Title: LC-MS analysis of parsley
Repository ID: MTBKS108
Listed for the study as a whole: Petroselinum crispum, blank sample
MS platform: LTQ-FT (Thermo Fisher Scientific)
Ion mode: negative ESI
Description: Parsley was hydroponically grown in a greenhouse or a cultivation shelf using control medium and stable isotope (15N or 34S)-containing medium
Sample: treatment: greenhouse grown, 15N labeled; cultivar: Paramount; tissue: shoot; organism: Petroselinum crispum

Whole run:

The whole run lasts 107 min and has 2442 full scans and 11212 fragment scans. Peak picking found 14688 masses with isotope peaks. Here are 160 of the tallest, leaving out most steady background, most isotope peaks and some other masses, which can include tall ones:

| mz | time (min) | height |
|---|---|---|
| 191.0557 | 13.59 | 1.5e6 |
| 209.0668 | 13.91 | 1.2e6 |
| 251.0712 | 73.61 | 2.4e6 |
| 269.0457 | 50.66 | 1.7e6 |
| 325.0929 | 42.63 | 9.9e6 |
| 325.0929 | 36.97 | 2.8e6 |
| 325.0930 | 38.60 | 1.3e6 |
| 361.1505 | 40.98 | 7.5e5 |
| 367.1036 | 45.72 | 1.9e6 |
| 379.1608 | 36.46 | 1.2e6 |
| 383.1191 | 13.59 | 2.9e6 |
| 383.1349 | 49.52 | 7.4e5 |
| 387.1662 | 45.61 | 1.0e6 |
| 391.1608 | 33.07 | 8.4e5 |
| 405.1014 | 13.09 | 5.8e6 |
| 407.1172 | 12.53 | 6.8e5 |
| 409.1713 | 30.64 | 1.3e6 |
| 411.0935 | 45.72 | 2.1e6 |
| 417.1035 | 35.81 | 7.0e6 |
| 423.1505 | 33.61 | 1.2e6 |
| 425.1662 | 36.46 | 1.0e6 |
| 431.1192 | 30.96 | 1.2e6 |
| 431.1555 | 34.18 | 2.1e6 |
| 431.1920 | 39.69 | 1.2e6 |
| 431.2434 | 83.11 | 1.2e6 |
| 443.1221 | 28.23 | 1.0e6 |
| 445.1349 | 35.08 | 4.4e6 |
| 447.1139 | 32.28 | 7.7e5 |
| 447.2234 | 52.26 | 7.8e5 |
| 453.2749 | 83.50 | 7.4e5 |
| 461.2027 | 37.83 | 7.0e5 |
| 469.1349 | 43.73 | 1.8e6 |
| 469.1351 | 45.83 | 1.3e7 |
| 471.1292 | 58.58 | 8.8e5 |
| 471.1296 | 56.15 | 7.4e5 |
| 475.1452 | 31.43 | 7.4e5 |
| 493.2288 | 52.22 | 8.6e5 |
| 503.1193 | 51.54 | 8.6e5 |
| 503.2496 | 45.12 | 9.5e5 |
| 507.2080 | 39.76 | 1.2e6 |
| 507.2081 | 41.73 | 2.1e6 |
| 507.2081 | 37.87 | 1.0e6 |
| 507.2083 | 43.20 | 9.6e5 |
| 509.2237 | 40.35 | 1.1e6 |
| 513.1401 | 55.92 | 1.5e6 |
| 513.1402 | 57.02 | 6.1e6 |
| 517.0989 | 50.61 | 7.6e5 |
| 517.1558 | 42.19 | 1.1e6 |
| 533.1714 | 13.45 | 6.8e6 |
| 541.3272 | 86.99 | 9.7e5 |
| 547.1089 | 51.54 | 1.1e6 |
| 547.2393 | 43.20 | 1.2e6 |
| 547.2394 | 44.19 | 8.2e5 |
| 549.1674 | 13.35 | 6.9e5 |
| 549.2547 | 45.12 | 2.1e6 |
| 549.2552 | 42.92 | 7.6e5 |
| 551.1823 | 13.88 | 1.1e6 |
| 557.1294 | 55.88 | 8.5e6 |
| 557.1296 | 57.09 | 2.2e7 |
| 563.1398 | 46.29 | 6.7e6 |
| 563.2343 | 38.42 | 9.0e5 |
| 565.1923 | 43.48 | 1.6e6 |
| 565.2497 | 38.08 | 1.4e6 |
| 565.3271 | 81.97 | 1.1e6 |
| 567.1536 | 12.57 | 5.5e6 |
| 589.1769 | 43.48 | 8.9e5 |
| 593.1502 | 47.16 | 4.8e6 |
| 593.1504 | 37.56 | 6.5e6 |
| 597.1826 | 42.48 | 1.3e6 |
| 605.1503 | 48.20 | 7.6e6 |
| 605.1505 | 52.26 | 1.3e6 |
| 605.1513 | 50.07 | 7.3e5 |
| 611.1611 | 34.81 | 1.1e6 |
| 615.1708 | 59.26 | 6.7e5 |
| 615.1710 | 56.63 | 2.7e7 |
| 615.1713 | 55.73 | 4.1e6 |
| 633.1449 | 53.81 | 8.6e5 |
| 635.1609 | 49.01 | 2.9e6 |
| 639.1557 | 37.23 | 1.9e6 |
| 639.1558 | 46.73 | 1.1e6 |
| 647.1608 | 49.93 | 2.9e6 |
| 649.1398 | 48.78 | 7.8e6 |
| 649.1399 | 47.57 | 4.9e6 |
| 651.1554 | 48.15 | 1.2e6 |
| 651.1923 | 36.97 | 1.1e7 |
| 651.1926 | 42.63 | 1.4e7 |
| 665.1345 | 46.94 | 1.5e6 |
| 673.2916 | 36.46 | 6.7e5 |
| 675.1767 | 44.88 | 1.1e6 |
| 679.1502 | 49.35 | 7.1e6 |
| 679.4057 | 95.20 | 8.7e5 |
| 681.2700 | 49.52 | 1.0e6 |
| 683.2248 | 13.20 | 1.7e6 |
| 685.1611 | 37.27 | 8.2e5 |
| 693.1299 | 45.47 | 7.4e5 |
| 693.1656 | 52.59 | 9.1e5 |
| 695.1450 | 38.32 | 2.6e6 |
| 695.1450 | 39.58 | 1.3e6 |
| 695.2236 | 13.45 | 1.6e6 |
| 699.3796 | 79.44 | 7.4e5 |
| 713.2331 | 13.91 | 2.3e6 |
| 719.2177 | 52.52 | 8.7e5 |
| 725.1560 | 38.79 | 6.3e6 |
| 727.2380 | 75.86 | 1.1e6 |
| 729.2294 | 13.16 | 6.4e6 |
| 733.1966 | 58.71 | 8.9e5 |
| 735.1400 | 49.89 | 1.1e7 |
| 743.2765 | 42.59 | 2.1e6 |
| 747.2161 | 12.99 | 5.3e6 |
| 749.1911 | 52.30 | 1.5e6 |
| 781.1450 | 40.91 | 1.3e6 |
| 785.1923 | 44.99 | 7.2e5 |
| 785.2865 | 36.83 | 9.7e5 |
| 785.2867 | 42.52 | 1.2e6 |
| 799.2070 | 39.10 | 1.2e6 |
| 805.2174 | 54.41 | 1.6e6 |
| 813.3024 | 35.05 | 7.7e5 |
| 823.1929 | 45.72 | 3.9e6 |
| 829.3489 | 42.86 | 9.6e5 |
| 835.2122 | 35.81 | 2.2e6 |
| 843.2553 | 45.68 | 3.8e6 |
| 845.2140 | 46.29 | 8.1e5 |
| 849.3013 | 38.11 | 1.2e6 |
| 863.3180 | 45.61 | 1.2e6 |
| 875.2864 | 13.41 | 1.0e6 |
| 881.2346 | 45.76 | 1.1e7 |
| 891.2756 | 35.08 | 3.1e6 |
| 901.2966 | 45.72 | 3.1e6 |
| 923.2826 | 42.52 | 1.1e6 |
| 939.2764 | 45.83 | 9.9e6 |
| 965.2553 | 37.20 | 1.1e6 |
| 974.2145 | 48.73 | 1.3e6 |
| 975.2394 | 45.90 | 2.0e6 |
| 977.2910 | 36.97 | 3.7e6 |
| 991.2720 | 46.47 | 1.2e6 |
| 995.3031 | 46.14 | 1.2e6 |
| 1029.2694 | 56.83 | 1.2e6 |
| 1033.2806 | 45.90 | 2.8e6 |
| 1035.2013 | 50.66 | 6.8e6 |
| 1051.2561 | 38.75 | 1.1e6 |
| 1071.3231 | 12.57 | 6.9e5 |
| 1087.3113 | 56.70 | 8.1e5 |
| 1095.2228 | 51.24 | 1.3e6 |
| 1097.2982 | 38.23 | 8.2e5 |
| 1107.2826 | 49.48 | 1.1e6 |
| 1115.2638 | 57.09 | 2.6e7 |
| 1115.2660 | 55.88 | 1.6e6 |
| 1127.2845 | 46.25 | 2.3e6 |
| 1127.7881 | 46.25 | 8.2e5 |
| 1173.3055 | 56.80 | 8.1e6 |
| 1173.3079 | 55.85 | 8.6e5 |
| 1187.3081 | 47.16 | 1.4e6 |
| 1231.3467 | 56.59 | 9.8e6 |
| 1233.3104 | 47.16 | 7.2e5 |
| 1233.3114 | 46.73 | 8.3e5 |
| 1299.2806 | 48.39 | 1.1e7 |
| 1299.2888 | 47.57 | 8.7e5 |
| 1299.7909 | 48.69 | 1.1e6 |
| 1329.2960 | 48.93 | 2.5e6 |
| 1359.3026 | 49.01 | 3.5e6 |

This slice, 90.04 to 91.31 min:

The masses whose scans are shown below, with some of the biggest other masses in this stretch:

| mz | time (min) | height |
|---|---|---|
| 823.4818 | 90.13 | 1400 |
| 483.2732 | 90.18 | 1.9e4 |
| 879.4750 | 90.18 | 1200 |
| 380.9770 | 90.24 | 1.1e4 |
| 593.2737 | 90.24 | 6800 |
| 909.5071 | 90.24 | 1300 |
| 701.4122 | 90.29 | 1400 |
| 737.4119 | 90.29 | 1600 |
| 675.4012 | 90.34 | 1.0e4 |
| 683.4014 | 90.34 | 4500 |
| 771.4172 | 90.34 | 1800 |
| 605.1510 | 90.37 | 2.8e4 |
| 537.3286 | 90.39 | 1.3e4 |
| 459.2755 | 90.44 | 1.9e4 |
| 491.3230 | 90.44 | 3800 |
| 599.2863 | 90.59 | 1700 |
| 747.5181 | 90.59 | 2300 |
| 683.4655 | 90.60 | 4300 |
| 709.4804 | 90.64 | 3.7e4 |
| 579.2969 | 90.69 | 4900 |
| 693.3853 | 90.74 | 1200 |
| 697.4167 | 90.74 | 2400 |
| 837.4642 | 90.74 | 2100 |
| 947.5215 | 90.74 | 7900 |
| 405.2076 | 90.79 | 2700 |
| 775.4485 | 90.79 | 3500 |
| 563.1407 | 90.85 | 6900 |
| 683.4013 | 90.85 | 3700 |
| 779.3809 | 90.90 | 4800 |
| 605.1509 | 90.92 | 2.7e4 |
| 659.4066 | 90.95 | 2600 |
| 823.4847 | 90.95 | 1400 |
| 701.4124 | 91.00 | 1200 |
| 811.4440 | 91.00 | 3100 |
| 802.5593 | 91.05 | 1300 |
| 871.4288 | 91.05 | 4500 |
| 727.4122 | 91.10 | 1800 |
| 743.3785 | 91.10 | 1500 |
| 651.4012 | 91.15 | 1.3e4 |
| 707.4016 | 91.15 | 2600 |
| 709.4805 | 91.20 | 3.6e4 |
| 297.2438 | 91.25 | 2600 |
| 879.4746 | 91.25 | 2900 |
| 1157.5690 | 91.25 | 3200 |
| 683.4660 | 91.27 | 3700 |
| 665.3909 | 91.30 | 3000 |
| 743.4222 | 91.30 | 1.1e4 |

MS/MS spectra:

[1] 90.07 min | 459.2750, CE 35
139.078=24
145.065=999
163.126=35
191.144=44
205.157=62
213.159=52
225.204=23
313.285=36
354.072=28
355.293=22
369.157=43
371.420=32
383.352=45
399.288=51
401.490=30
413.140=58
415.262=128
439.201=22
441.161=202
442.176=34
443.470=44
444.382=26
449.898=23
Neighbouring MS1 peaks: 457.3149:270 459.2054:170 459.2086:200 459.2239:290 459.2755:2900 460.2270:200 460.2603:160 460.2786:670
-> Ion formula probably C27H39O6-.
Fragment ions: 145.065: C10H9O-; 191.144: C13H19O-

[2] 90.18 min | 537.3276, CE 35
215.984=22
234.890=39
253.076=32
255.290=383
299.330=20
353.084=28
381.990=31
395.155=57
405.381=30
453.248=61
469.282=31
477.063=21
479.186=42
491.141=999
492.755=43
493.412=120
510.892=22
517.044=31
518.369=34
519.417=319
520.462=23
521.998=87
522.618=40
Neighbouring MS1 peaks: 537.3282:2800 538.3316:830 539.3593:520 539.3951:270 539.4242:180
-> Ion formula probably C26H49O11-. Much of the strong signal is not assigned to this ion.

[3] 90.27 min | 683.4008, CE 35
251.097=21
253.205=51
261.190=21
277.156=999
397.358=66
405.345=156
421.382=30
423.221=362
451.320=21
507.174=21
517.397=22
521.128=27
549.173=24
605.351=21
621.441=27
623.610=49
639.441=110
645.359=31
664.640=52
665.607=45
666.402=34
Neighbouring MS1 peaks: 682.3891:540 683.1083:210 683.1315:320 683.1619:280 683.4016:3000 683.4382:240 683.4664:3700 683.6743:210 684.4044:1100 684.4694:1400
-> Ion formula probably C36H59O12-. A better scan would help confirm this. Much of the strong signal is not assigned to this ion. The spectrum may be mixed.

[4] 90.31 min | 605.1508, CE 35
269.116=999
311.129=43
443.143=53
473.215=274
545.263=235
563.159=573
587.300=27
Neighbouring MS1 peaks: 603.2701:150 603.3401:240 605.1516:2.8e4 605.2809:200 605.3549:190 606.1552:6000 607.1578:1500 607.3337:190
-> Ion formula probably C28H29O15-. A better scan would help confirm this. Much of the strong signal is not assigned to this ion.

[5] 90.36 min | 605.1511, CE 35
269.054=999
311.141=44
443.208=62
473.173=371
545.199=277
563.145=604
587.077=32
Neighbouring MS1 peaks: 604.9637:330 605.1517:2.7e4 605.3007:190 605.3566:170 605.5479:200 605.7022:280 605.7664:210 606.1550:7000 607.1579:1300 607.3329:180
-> Ion formula probably C28H29O15-. A better scan would help confirm this.

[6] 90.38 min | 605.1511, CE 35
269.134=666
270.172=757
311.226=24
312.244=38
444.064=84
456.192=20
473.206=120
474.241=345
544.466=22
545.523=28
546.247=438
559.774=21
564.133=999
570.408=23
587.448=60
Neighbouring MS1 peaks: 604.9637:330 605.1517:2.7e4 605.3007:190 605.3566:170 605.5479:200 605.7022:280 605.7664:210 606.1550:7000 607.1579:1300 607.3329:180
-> Ion formula probably C28H29O15-. A better scan would help confirm this. Much of the strong signal is not assigned to this ion.

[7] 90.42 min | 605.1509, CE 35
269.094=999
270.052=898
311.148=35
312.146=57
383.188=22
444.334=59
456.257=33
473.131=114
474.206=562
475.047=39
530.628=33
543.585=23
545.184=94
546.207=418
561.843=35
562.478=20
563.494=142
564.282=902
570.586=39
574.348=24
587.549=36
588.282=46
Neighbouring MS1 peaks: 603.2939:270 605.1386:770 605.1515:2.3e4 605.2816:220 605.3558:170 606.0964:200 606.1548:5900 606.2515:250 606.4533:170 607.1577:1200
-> Ion formula probably C28H29O15-. Much of the strong signal is not assigned to this ion.

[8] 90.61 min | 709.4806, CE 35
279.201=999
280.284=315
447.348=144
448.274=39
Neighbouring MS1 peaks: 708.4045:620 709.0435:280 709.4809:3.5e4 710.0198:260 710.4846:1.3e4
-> Ion formula probably C40H70O8P-. A better scan would help confirm this. Much of the strong signal is not assigned to this ion.

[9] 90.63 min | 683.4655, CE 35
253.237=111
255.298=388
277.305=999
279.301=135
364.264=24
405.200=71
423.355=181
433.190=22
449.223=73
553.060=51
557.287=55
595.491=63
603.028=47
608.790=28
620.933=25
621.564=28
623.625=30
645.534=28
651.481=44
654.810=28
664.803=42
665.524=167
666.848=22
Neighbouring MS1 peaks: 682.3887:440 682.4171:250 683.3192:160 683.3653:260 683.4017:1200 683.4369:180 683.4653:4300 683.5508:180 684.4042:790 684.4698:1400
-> Ion formula probably C38H68O8P-. Much of the strong signal is not assigned to this ion.

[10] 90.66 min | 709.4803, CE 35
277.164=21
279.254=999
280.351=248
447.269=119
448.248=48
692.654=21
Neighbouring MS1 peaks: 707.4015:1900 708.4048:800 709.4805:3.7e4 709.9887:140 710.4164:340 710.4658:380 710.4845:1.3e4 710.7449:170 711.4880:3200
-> Ion formula probably C40H70O8P-. A better scan would help confirm this. Much of the strong signal is not assigned to this ion.

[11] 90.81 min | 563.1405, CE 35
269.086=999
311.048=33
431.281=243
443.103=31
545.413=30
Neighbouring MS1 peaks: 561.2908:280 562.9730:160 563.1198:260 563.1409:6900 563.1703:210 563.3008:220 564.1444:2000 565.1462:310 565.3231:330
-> Ion formula probably C26H27O14-.

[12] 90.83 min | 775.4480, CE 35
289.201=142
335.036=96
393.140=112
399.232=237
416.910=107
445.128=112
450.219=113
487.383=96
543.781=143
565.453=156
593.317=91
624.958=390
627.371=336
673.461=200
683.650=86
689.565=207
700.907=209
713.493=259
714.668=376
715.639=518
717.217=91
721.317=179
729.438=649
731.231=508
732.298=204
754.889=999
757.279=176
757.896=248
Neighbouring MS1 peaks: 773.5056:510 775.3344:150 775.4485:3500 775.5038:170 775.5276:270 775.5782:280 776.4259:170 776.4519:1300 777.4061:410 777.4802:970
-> Ion formula probably C39H67O15-. Much of the strong signal is not assigned to this ion.

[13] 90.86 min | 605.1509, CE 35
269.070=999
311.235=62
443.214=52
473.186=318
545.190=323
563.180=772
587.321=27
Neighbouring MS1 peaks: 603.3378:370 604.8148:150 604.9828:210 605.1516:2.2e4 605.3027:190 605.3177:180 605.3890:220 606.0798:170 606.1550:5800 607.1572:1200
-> Ion formula probably C28H29O15-. A better scan would help confirm this. Much of the strong signal is not assigned to this ion.

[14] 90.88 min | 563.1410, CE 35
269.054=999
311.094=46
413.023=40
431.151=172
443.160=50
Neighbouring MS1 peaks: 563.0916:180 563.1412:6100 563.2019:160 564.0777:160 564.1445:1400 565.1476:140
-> Ion formula probably C26H27O14-. A better scan would help confirm this.

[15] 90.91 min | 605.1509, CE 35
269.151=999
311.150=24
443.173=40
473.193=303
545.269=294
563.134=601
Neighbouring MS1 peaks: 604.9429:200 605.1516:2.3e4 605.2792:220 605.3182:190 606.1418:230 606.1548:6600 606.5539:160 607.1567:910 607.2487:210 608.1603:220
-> Ion formula probably C28H29O15-. A better scan would help confirm this. Much of the strong signal is not assigned to this ion.

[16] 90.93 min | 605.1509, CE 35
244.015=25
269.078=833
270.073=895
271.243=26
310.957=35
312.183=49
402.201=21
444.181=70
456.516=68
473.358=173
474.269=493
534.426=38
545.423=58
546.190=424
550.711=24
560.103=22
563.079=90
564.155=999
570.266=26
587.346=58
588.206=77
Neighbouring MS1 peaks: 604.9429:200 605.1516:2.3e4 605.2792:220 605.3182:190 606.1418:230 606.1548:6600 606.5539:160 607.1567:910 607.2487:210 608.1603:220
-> Ion formula probably C28H29O15-. A better scan would help confirm this. Much of the strong signal is not assigned to this ion.

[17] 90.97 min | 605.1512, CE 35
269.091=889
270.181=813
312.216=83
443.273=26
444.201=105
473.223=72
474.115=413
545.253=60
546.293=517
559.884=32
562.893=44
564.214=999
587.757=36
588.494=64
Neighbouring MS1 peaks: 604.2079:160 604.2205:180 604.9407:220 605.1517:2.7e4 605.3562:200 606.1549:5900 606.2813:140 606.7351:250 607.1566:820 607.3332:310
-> Ion formula probably C28H29O15-. A better scan would help confirm this. Much of the strong signal is not assigned to this ion.

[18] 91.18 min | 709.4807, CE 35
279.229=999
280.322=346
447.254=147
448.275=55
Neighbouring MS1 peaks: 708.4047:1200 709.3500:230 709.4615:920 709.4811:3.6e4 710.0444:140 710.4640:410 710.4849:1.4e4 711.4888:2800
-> Ion formula probably C40H70O8P-. A better scan would help confirm this. Much of the strong signal is not assigned to this ion.

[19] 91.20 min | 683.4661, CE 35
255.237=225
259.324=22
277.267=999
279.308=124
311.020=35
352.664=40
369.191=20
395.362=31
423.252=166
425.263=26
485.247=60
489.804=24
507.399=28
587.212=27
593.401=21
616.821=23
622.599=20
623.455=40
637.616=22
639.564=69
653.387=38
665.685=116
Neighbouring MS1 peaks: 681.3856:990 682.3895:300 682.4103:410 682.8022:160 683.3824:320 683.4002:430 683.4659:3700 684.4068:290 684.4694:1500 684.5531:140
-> Ion formula C38H68O8P-; adduct and structure open.
Fragment ions: 423.252: C20H40O7P-

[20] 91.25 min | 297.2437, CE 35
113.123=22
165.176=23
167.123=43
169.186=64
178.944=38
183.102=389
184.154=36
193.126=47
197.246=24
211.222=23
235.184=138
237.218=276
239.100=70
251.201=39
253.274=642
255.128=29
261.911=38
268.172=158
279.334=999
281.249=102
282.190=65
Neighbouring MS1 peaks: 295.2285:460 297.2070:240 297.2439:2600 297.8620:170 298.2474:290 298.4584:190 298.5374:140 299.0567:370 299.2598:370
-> Ion formula probably C18H33O3-. Much of the strong signal is not assigned to this ion.

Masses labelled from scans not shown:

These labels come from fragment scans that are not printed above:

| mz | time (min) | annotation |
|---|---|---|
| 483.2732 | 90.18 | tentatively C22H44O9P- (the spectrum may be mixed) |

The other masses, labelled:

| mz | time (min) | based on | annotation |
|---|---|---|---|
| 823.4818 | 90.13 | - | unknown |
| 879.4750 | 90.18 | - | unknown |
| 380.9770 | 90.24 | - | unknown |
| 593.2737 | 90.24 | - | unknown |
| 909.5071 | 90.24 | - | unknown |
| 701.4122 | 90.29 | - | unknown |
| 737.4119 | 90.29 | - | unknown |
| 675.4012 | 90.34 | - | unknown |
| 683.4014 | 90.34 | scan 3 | tentatively C36H59O12- (the spectrum may be mixed) |
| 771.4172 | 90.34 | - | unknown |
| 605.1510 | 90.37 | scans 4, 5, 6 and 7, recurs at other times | tentatively C28H29O15- (the spectrum may be mixed) (perhaps background, or a peak's tail) |
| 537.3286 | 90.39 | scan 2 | tentatively C26H49O11- (the spectrum may be mixed) |
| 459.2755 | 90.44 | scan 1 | tentatively C27H39O6- |
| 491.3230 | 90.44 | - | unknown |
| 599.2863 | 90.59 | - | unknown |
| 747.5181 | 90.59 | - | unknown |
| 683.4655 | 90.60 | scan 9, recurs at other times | tentatively C38H68O8P- (the spectrum may be mixed) (perhaps background, or a peak's tail) |
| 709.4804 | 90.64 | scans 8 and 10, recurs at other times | tentatively C40H70O8P- (the spectrum may be mixed) (perhaps background, or a peak's tail) |
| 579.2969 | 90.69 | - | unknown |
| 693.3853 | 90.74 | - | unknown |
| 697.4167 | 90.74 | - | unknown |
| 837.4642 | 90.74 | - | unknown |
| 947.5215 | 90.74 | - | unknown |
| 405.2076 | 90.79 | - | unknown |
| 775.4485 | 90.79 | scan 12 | tentatively C39H67O15- (the spectrum may be mixed) |
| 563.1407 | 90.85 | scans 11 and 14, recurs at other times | tentatively C26H27O14- (perhaps background, or a peak's tail) |
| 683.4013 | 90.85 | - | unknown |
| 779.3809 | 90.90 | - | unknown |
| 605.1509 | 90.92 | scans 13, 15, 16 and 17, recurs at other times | tentatively C28H29O15- (the spectrum may be mixed) (perhaps background, or a peak's tail) |
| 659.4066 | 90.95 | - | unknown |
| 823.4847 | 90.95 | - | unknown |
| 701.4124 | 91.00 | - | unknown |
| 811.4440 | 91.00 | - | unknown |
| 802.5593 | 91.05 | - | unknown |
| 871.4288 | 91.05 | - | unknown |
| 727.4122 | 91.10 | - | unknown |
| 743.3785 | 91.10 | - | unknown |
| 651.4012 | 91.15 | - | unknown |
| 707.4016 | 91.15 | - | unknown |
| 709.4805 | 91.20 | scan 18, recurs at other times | tentatively C40H70O8P- (the spectrum may be mixed) (perhaps background, or a peak's tail) |
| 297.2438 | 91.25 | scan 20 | tentatively C18H33O3- (the spectrum may be mixed) |
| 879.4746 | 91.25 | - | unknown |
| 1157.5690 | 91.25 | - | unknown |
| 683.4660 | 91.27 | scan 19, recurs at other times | C38H68O8P- (perhaps background, or a peak's tail) |
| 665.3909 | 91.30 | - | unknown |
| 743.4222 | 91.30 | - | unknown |